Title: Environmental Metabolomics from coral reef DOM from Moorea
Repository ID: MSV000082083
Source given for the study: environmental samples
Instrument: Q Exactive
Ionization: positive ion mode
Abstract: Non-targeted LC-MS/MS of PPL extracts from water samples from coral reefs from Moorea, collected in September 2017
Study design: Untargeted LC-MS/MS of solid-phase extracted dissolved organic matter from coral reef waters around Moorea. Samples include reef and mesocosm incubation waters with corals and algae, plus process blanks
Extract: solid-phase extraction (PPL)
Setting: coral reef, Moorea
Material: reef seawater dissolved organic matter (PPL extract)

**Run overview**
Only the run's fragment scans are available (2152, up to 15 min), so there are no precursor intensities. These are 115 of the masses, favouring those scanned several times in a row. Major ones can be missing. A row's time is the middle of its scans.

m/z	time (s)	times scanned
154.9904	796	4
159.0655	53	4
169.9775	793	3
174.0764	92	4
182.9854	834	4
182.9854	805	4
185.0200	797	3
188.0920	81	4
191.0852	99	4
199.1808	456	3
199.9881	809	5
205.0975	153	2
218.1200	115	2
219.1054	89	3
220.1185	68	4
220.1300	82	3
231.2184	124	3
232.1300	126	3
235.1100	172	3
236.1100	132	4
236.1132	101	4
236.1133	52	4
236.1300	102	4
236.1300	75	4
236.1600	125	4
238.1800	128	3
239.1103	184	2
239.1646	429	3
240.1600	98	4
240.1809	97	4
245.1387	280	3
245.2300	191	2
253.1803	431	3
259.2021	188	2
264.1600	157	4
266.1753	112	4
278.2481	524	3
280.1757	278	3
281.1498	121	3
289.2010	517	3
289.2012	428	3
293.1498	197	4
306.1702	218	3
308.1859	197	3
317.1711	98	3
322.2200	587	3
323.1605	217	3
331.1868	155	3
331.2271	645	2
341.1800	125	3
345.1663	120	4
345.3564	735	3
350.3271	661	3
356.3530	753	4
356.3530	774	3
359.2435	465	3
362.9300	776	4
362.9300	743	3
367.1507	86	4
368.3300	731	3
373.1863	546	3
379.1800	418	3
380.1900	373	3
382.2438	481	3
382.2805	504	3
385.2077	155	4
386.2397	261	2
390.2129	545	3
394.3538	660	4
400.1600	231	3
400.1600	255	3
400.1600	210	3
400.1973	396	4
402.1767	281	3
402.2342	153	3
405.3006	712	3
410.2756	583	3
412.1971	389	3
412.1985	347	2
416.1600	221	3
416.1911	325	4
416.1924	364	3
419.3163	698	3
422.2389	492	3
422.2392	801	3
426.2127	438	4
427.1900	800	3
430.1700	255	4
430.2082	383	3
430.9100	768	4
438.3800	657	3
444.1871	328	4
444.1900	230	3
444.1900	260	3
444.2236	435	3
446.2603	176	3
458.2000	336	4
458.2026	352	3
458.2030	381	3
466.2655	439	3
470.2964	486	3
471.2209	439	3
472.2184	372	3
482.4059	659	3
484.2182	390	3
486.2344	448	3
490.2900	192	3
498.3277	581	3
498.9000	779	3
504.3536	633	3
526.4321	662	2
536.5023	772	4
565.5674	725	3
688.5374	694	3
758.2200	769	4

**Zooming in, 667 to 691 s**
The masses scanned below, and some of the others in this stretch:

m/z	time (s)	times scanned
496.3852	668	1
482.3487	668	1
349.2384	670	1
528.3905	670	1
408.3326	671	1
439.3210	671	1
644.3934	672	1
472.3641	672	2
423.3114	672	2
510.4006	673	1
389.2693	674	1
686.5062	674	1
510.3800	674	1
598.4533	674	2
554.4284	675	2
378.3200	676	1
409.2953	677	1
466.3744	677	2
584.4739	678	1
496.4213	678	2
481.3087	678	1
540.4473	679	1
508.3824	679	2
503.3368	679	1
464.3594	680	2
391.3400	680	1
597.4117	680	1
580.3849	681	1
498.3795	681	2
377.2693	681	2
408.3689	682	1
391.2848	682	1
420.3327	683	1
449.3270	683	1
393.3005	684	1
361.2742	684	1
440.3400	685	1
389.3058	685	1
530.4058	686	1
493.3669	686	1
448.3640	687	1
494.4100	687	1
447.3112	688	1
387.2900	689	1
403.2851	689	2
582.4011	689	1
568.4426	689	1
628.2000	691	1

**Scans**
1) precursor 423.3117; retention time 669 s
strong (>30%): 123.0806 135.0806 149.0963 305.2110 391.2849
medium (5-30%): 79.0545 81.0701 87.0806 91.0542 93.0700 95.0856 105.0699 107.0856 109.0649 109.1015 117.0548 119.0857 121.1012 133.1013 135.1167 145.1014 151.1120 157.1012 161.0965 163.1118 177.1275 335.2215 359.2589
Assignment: Ion formula C25H43O5+; adduct and structure open. Confidence 0.97.
Peak formulas, by exact mass: 391.2849 = C24H39O4+ | 359.2589 = C23H35O3+ | 335.2215 = C20H31O4+ | 305.2110 = C19H29O3+ | 177.1275 = C12H17O+ | 163.1118 = C11H15O+ | 161.0965 = C11H13O+ | 157.1012 = C12H13+ | 151.1120 = C10H15O+ | 149.0963 = C10H13O+ | 145.1014 = C11H13+ | 135.1167 = C10H15+ | 135.0806 = C9H11O+ | 133.1013 = C10H13+ | 123.0806 = C8H11O+ | 121.1012 = C9H13+ | 119.0857 = C9H11+ | 117.0548 = C5H9O3+ | 109.1015 = C8H13+ | 109.0649 = C7H9O+ | 107.0856 = C8H11+ | 105.0699 = C8H9+ | 95.0856 = C7H11+ | 93.0700 = C7H9+ | 91.0542 = C7H7+ | 87.0806 = C5H11O+ | 81.0701 = C6H9+ | 79.0545 = C6H7+

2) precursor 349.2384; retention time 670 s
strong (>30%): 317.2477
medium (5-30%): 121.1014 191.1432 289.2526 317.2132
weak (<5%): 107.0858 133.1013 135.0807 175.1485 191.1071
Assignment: Ion formula probably C21H33O4+. A better scan would help confirm this.

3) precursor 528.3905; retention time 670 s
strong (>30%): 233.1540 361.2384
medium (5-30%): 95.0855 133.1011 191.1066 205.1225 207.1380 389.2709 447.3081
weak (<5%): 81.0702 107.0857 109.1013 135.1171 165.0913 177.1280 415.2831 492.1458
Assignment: Ion formula probably C29H54NO7+. Another ion of the same compound would help confirm this. Confidence 0.81.
Peak formulas, by exact mass: 233.1540 = C15H21O2+ | 207.1380 = C13H19O2+ | 205.1225 = C13H17O2+ | 191.1066 = C12H15O2+ | 177.1280 = C12H17O+ | 165.0913 = C10H13O2+ | 135.1171 = C10H15+ | 133.1011 = C10H13+ | 109.1013 = C8H13+ | 107.0857 = C8H11+ | 95.0855 = C7H11+ | 81.0702 = C6H9+

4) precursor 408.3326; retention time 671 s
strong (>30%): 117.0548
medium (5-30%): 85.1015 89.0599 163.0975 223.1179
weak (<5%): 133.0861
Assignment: [M+NH4]+ of C21H42O6; probably methyl 2-[2-[2-(2-dodecoxyethoxy)ethoxy]ethoxy]acetate, CCCCCCCCCCCCOCCOCCOCCOCC(=O)OC or a near isomer. Confidence 0.72. Likely class: Carboxylic acids and derivatives.
Peak formulas, by exact mass: 223.1179 = C9H19O6+ | 163.0975 = C7H15O4+ | 117.0548 = C5H9O3+ | 85.1015 = C6H13+

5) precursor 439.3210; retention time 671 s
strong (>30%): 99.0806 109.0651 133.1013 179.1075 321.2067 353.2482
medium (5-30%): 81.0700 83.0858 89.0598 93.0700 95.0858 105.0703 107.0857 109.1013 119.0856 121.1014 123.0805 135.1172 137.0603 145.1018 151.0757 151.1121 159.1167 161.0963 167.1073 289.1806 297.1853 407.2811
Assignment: Ion formula probably C29H43O3+. Confidence 0.72.
Peak formulas, by exact mass: 353.2482 = C24H33O2+ | 297.1853 = C20H25O2+ | 289.1806 = C18H25O3+ | 179.1075 = C11H15O2+ | 167.1073 = C10H15O2+ | 161.0963 = C11H13O+ | 159.1167 = C12H15+ | 151.1121 = C10H15O+ | 151.0757 = C9H11O2+ | 145.1018 = C11H13+ | 137.0603 = C8H9O2+ | 135.1172 = C10H15+ | 133.1013 = C10H13+ | 123.0805 = C8H11O+ | 121.1014 = C9H13+ | 119.0856 = C9H11+ | 109.1013 = C8H13+ | 109.0651 = C7H9O+ | 107.0857 = C8H11+ | 105.0703 = C8H9+ | 99.0806 = C6H11O+ | 95.0858 = C7H11+ | 93.0700 = C7H9+ | 83.0858 = C6H11+ | 81.0700 = C6H9+

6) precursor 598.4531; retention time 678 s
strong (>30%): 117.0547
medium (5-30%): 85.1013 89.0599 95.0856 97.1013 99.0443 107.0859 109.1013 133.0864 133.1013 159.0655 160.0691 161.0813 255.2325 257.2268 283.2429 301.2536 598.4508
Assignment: Ion C30H64NO10+, likely [M+NH4]+ of C30H60O10; structure open. Confidence 0.95.
Chance of each structure for C30H60O10 [M+NH4]+: CCCCCCCCCCCCCOCCOCCOCCOCCOCCOCCOCCOCC(=O)OC (34%) | CCCCCCCCCCCCCOCCOCCOCCOCCOCCOCCOCCOCCC(=O)O (11%) | something else (55%)
Peak formulas, by exact mass: 598.4508 = C30H64NO10+ (precursor) | 301.2536 = C21H33O+ | 283.2429 = C21H31+ | 257.2268 = C19H29+ | 255.2325 = C16H31O2+ | 161.0813 = C7H13O4+ | 159.0655 = C7H11O4+ | 133.1013 = C10H13+ | 133.0864 = C6H13O3+ | 117.0547 = C5H9O3+ | 109.1013 = C8H13+ | 107.0859 = C8H11+ | 99.0443 = C5H7O2+ | 97.1013 = C7H13+ | 95.0856 = C7H11+ | 89.0599 = C4H9O2+ | 85.1013 = C6H13+

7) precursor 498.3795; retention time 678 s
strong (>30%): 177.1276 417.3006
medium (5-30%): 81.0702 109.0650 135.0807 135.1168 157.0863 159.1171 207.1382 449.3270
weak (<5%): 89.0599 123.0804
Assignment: Ion C28H52NO6+, likely [M+NH4]+ of C28H48O6; structure open. Confidence 0.90.
Peak formulas, by exact mass: 449.3270 = C27H45O5+ | 417.3006 = C26H41O4+ | 207.1382 = C13H19O2+ | 177.1276 = C12H17O+ | 159.1171 = C12H15+ | 157.0863 = C8H13O3+ | 135.1168 = C10H15+ | 135.0807 = C9H11O+ | 123.0804 = C8H11O+ | 109.0650 = C7H9O+ | 81.0702 = C6H9+

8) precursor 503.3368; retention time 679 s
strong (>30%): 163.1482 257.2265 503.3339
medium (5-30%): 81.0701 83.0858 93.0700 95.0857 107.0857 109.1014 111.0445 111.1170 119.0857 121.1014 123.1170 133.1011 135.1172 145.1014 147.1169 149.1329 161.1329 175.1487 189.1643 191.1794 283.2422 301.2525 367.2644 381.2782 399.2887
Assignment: Elutes with scan 7, and together they fit one molecule, C28H48O6, as [M+NH4]+ there and [M+Na]+ here. From this scan alone: Ion formula C30H47O6+; adduct and structure open. Confidence 1.00. Likely class: Prenol lipids.
Peak formulas, by exact mass: 503.3339 = C30H47O6+ (precursor) | 399.2887 = C26H39O3+ | 381.2782 = C26H37O2+ | 367.2644 = C25H35O2+ | 301.2525 = C21H33O+ | 283.2422 = C21H31+ | 257.2265 = C19H29+ | 191.1794 = C14H23+ | 189.1643 = C14H21+ | 175.1487 = C13H19+ | 163.1482 = C12H19+ | 161.1329 = C12H17+ | 149.1329 = C11H17+ | 147.1169 = C11H15+ | 145.1014 = C11H13+ | 135.1172 = C10H15+ | 133.1011 = C10H13+ | 123.1170 = C9H15+ | 121.1014 = C9H13+ | 119.0857 = C9H11+ | 111.1170 = C8H15+ | 111.0445 = C6H7O2+ | 109.1014 = C8H13+ | 107.0857 = C8H11+ | 95.0857 = C7H11+ | 93.0700 = C7H9+ | 83.0858 = C6H11+ | 81.0701 = C6H9+

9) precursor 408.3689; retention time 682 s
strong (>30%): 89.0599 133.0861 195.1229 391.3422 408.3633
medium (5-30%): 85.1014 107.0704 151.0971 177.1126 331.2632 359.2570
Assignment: Precursor loses NH3 to 391.3422. Small ions: 151.0971 C6H15O4+, 133.0861 C6H13O3+, 107.0704 C4H11O3+, 89.0599 C4H9O2+, 85.1014 C6H13+. Formula: undetermined. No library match.

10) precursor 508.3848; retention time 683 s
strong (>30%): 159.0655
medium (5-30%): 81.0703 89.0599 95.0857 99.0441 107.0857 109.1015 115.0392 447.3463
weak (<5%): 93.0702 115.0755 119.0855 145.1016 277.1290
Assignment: Ion C26H54NO8+, likely [M+NH4]+ of C26H50O8; structure open. Confidence 0.94.
Chance of each structure for C26H50O8 [M+NH4]+: CCCCCCCCCCCCCOCCOCCOCCOCCOC(=O)CCC(=O)OC (in silico) (19%) | something else (81%)
Peak formulas, by exact mass: 277.1290 = C12H21O7+ | 159.0655 = C7H11O4+ | 145.1016 = C11H13+ | 119.0855 = C9H11+ | 115.0755 = C6H11O2+ | 115.0392 = C5H7O3+ | 109.1015 = C8H13+ | 107.0857 = C8H11+ | 99.0441 = C5H7O2+ | 95.0857 = C7H11+ | 93.0702 = C7H9+ | 89.0599 = C4H9O2+ | 81.0703 = C6H9+

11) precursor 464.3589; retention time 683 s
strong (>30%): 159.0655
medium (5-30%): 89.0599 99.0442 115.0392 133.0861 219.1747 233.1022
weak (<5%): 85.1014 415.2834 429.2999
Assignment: Ion C24H50NO7+, likely [M+NH4]+ of C24H46O7; structure open. Confidence 0.75.
Peak formulas, by exact mass: 233.1022 = C10H17O6+ | 219.1747 = C15H23O+ | 159.0655 = C7H11O4+ | 115.0392 = C5H7O3+ | 99.0442 = C5H7O2+ | 85.1014 = C6H13+

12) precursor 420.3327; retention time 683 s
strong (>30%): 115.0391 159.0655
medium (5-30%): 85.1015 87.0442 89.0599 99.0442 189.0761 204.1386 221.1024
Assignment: Ion C22H46NO6+, likely [M+NH4]+ of C22H42O6; structure open. A better scan would help confirm this. Confidence 0.87.
Peak formulas, by exact mass: 221.1024 = C9H17O6+ | 204.1386 = C13H18NO+ | 189.0761 = C8H13O5+ | 159.0655 = C7H11O4+ | 115.0391 = C5H7O3+ | 99.0442 = C5H7O2+ | 87.0442 = C4H7O2+ | 85.1015 = C6H13+

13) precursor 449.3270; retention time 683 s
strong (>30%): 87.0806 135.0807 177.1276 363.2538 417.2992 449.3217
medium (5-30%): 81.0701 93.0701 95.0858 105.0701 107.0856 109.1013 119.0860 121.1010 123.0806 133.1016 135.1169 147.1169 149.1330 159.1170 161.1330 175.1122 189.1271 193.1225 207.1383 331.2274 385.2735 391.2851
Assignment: Ion formula C27H45O5+; adduct and structure open. Confidence 0.96.
Peak formulas, by exact mass: 449.3217 = C27H45O5+ (precursor) | 417.2992 = C26H41O4+ | 391.2851 = C24H39O4+ | 385.2735 = C25H37O3+ | 363.2538 = C22H35O4+ | 331.2274 = C21H31O3+ | 207.1383 = C13H19O2+ | 193.1225 = C12H17O2+ | 189.1271 = C13H17O+ | 177.1276 = C12H17O+ | 175.1122 = C12H15O+ | 161.1330 = C12H17+ | 159.1170 = C12H15+ | 149.1330 = C11H17+ | 147.1169 = C11H15+ | 135.1169 = C10H15+ | 135.0807 = C9H11O+ | 133.1016 = C10H13+ | 123.0806 = C8H11O+ | 121.1010 = C9H13+ | 119.0860 = C9H11+ | 109.1013 = C8H13+ | 107.0856 = C8H11+ | 105.0701 = C8H9+ | 95.0858 = C7H11+ | 93.0701 = C7H9+ | 87.0806 = C5H11O+ | 81.0701 = C6H9+

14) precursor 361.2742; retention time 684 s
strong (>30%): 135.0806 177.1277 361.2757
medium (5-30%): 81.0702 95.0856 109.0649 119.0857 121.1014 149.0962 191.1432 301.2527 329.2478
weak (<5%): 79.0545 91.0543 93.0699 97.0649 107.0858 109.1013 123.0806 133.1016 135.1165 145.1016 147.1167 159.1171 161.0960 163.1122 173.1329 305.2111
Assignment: Ion formula C23H37O3+; adduct and structure open. Confidence 1.00. Likely class: Fatty Acyls.
Peak formulas, by exact mass: 361.2757 = C23H37O3+ (precursor) | 329.2478 = C22H33O2+ | 305.2111 = C19H29O3+ | 301.2527 = C21H33O+ | 191.1432 = C13H19O+ | 177.1277 = C12H17O+ | 173.1329 = C13H17+ | 163.1122 = C11H15O+ | 161.0960 = C11H13O+ | 159.1171 = C12H15+ | 149.0962 = C10H13O+ | 147.1167 = C11H15+ | 145.1016 = C11H13+ | 135.1165 = C10H15+ | 135.0806 = C9H11O+ | 133.1016 = C10H13+ | 123.0806 = C8H11O+ | 121.1014 = C9H13+ | 119.0857 = C9H11+ | 109.1013 = C8H13+ | 109.0649 = C7H9O+ | 107.0858 = C8H11+ | 97.0649 = C6H9O+ | 95.0856 = C7H11+ | 93.0699 = C7H9+ | 91.0543 = C7H7+ | 81.0702 = C6H9+ | 79.0545 = C6H7+

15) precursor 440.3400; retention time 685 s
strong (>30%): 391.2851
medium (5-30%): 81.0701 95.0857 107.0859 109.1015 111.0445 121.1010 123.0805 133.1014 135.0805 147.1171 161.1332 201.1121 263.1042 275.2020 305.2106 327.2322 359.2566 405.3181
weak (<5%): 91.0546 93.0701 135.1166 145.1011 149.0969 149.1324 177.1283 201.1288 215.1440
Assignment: Ion C25H46NO5+, likely [M+NH4]+ of C25H42O5; structure open. Confidence 0.78.
Peak formulas, by exact mass: 391.2851 = C24H39O4+ | 327.2322 = C22H31O2+ | 215.1440 = C15H19O+ | 201.1121 = C10H17O4+ | 177.1283 = C12H17O+ | 161.1332 = C12H17+ | 149.1324 = C11H17+ | 149.0969 = C10H13O+ | 147.1171 = C11H15+ | 145.1011 = C11H13+ | 135.1166 = C10H15+ | 135.0805 = C9H11O+ | 133.1014 = C10H13+ | 123.0805 = C8H11O+ | 121.1010 = C9H13+ | 111.0445 = C6H7O2+ | 109.1015 = C8H13+ | 107.0859 = C8H11+ | 95.0857 = C7H11+ | 93.0701 = C7H9+ | 91.0546 = C7H7+ | 81.0701 = C6H9+

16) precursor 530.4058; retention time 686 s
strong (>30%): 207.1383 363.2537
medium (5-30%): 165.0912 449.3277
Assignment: Ion formula probably C29H56NO7+. A better scan would help confirm this. Confidence 0.70.
Peak formulas, by exact mass: 449.3277 = C27H45O5+ | 207.1383 = C13H19O2+ | 165.0912 = C10H13O2+

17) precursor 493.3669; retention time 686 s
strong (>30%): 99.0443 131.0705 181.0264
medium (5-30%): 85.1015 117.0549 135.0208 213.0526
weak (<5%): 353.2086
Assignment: Tentative formulas, best first: C26H54O6P+, score 0.53. If right, neutral C26H53O6P, [M+H]+. Assuming C26H54O6P+: fragment formulas: 353.2086 C16H34O6P+, 213.0526 C6H14O6P+, 181.0264 C5H10O5P+, 135.0208 C4H8O3P+, 131.0705 C6H11O3+, 117.0549 C5H9O3+, 99.0443 C5H7O2+, 85.1015 C6H13+. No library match.

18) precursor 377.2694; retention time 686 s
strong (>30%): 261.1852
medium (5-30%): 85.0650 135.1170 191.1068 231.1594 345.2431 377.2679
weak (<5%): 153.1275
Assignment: Ion formula C23H37O4+; adduct and structure open. Confidence 0.99.
Peak formulas, by exact mass: 377.2679 = C23H37O4+ (precursor) | 345.2431 = C22H33O3+ | 261.1852 = C17H25O2+ | 231.1594 = C12H23O4+ | 191.1068 = C12H15O2+ | 153.1275 = C10H17O+ | 135.1170 = C10H15+ | 85.0650 = C5H9O+

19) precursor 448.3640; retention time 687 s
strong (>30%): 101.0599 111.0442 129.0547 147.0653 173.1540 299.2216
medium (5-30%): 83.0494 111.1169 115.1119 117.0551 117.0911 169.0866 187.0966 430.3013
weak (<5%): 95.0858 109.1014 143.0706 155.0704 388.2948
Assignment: Ion C24H50NO6+, likely [M+NH4]+ of C24H46O6; structure open. Confidence 0.93.
Peak formulas, by exact mass: 187.0966 = C9H15O4+ | 173.1540 = C10H21O2+ | 169.0866 = C9H13O3+ | 155.0704 = C8H11O3+ | 147.0653 = C6H11O4+ | 143.0706 = C7H11O3+ | 129.0547 = C6H9O3+ | 117.0911 = C6H13O2+ | 117.0551 = C5H9O3+ | 115.1119 = C7H15O+ | 111.1169 = C8H15+ | 111.0442 = C6H7O2+ | 109.1014 = C8H13+ | 101.0599 = C5H9O2+ | 95.0858 = C7H11+ | 83.0494 = C5H7O+

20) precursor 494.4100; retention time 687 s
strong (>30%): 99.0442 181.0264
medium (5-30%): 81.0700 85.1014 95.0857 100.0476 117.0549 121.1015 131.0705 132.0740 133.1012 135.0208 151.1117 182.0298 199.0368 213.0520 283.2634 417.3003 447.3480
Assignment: Small ions: 151.1117 C10H15O+, 133.1012 C10H13+, 131.0705 C6H11O3+, 121.1015 C9H13+, 117.0549 C5H9O3+, 99.0442 C5H7O2+, 95.0857 C7H11+, 85.1014 C6H13+, 81.0700 C6H9+. Formula: undetermined. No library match.

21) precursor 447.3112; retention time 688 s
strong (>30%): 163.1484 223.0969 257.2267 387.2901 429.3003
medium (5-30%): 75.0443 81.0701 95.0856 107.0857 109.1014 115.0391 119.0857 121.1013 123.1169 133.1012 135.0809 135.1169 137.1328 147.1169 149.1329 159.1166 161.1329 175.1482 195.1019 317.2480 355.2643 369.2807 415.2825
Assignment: Ion formula C27H43O5+; adduct and structure open. Confidence 0.98.
Peak formulas, by exact mass: 429.3003 = C27H41O4+ | 387.2901 = C25H39O3+ | 355.2643 = C24H35O2+ | 317.2480 = C21H33O2+ | 257.2267 = C19H29+ | 223.0969 = C12H15O4+ | 195.1019 = C11H15O3+ | 175.1482 = C13H19+ | 163.1484 = C12H19+ | 161.1329 = C12H17+ | 159.1166 = C12H15+ | 149.1329 = C11H17+ | 147.1169 = C11H15+ | 137.1328 = C10H17+ | 135.1169 = C10H15+ | 135.0809 = C9H11O+ | 133.1012 = C10H13+ | 123.1169 = C9H15+ | 121.1013 = C9H13+ | 119.0857 = C9H11+ | 115.0391 = C5H7O3+ | 109.1014 = C8H13+ | 107.0857 = C8H11+ | 95.0856 = C7H11+ | 81.0701 = C6H9+ | 75.0443 = C3H7O2+

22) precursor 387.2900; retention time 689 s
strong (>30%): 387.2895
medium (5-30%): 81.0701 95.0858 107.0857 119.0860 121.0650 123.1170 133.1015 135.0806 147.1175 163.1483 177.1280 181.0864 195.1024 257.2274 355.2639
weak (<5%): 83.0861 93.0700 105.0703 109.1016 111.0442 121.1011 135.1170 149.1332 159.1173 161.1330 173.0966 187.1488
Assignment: Ion formula C25H39O3+; adduct and structure open. Confidence 0.99.
Peak formulas, by exact mass: 387.2895 = C25H39O3+ (precursor) | 355.2639 = C24H35O2+ | 257.2274 = C19H29+ | 195.1024 = C11H15O3+ | 187.1488 = C14H19+ | 181.0864 = C10H13O3+ | 177.1280 = C12H17O+ | 173.0966 = C12H13O+ | 163.1483 = C12H19+ | 161.1330 = C12H17+ | 159.1173 = C12H15+ | 149.1332 = C11H17+ | 147.1175 = C11H15+ | 135.1170 = C10H15+ | 135.0806 = C9H11O+ | 133.1015 = C10H13+ | 123.1170 = C9H15+ | 121.1011 = C9H13+ | 121.0650 = C8H9O+ | 119.0860 = C9H11+ | 111.0442 = C6H7O2+ | 109.1016 = C8H13+ | 107.0857 = C8H11+ | 105.0703 = C8H9+ | 95.0858 = C7H11+ | 93.0700 = C7H9+ | 83.0861 = C6H11+ | 81.0701 = C6H9+

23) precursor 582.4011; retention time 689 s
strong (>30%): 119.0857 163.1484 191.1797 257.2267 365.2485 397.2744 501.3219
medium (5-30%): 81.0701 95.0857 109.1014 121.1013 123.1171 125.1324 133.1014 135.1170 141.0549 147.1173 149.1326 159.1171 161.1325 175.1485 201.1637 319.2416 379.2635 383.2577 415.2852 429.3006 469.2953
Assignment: Ion formula probably C32H56NO8+. Confidence 0.53.
Peak formulas, by exact mass: 501.3219 = C30H45O6+ | 469.2953 = C29H41O5+ | 319.2416 = C24H31+ | 257.2267 = C19H29+ | 201.1637 = C15H21+ | 191.1797 = C14H23+ | 175.1485 = C13H19+ | 163.1484 = C12H19+ | 161.1325 = C12H17+ | 159.1171 = C12H15+ | 149.1326 = C11H17+ | 147.1173 = C11H15+ | 141.0549 = C7H9O3+ | 135.1170 = C10H15+ | 133.1014 = C10H13+ | 125.1324 = C9H17+ | 123.1171 = C9H15+ | 121.1013 = C9H13+ | 119.0857 = C9H11+ | 109.1014 = C8H13+ | 95.0857 = C7H11+ | 81.0701 = C6H9+

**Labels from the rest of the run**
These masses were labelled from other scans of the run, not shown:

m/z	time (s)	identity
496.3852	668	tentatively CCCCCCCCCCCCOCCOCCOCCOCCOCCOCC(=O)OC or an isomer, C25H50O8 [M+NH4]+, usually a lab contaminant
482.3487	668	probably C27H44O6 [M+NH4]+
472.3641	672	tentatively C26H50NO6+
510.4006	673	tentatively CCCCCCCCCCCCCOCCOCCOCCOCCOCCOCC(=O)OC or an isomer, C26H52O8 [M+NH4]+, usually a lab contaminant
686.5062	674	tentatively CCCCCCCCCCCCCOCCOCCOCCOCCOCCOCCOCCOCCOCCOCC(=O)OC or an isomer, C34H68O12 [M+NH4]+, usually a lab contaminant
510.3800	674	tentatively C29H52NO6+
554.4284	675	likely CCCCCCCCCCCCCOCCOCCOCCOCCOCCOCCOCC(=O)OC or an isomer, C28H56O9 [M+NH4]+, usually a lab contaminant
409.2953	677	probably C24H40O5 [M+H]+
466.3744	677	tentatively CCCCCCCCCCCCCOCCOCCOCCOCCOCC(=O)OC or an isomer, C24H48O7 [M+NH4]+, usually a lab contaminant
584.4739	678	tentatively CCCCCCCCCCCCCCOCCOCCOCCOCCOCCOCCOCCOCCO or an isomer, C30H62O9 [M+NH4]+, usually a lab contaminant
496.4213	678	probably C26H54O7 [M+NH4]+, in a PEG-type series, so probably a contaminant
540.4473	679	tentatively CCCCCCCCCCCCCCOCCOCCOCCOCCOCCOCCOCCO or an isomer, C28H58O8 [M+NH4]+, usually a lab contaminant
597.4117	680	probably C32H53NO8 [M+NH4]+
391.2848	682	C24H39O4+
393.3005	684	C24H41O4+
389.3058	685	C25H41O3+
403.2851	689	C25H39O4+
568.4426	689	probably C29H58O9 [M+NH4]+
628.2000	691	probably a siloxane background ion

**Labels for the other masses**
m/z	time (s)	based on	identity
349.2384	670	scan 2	tentatively C21H33O4+
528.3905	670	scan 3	tentatively C29H54NO7+
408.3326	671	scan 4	likely methyl 2-[2-[2-(2-dodecoxyethoxy)ethoxy]ethoxy]acetate or an isomer, C21H42O6 [M+NH4]+, usually a lab contaminant
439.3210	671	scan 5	tentatively C29H43O3+
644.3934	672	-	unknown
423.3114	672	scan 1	C25H43O5+
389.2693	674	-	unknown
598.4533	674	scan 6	probably C30H60O10 [M+NH4]+
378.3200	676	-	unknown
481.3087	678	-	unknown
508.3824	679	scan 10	probably C26H50O8 [M+NH4]+
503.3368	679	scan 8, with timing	C30H47O6+, though it may just be [M+Na]+ of the molecule that gives 498.3795 (C28H48O6)
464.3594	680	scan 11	probably C24H46O7 [M+NH4]+
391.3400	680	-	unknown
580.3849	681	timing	probably [M+H]+ of the molecule that gives 597.4117 (C32H53NO8)
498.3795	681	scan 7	probably C28H48O6 [M+NH4]+
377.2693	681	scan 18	C23H37O4+
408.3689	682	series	probably an ethoxylated polymer, in a series 44.026 Da apart in neutral mass
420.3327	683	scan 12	probably C22H42O6 [M+NH4]+
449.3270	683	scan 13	C27H45O5+
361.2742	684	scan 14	C23H37O3+
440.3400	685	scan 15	probably C25H42O5 [M+NH4]+
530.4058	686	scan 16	tentatively C29H56NO7+
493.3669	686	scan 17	unknown
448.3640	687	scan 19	probably C24H46O6 [M+NH4]+
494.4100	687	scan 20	unknown
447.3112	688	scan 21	C27H43O5+
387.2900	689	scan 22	C25H39O3+
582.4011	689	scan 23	tentatively C32H56NO8+

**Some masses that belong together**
- At 680 s, 2 masses probably come from one molecule, C32H53NO8: 597.4117 [M+NH4]+ and 580.3849 [M+H]+.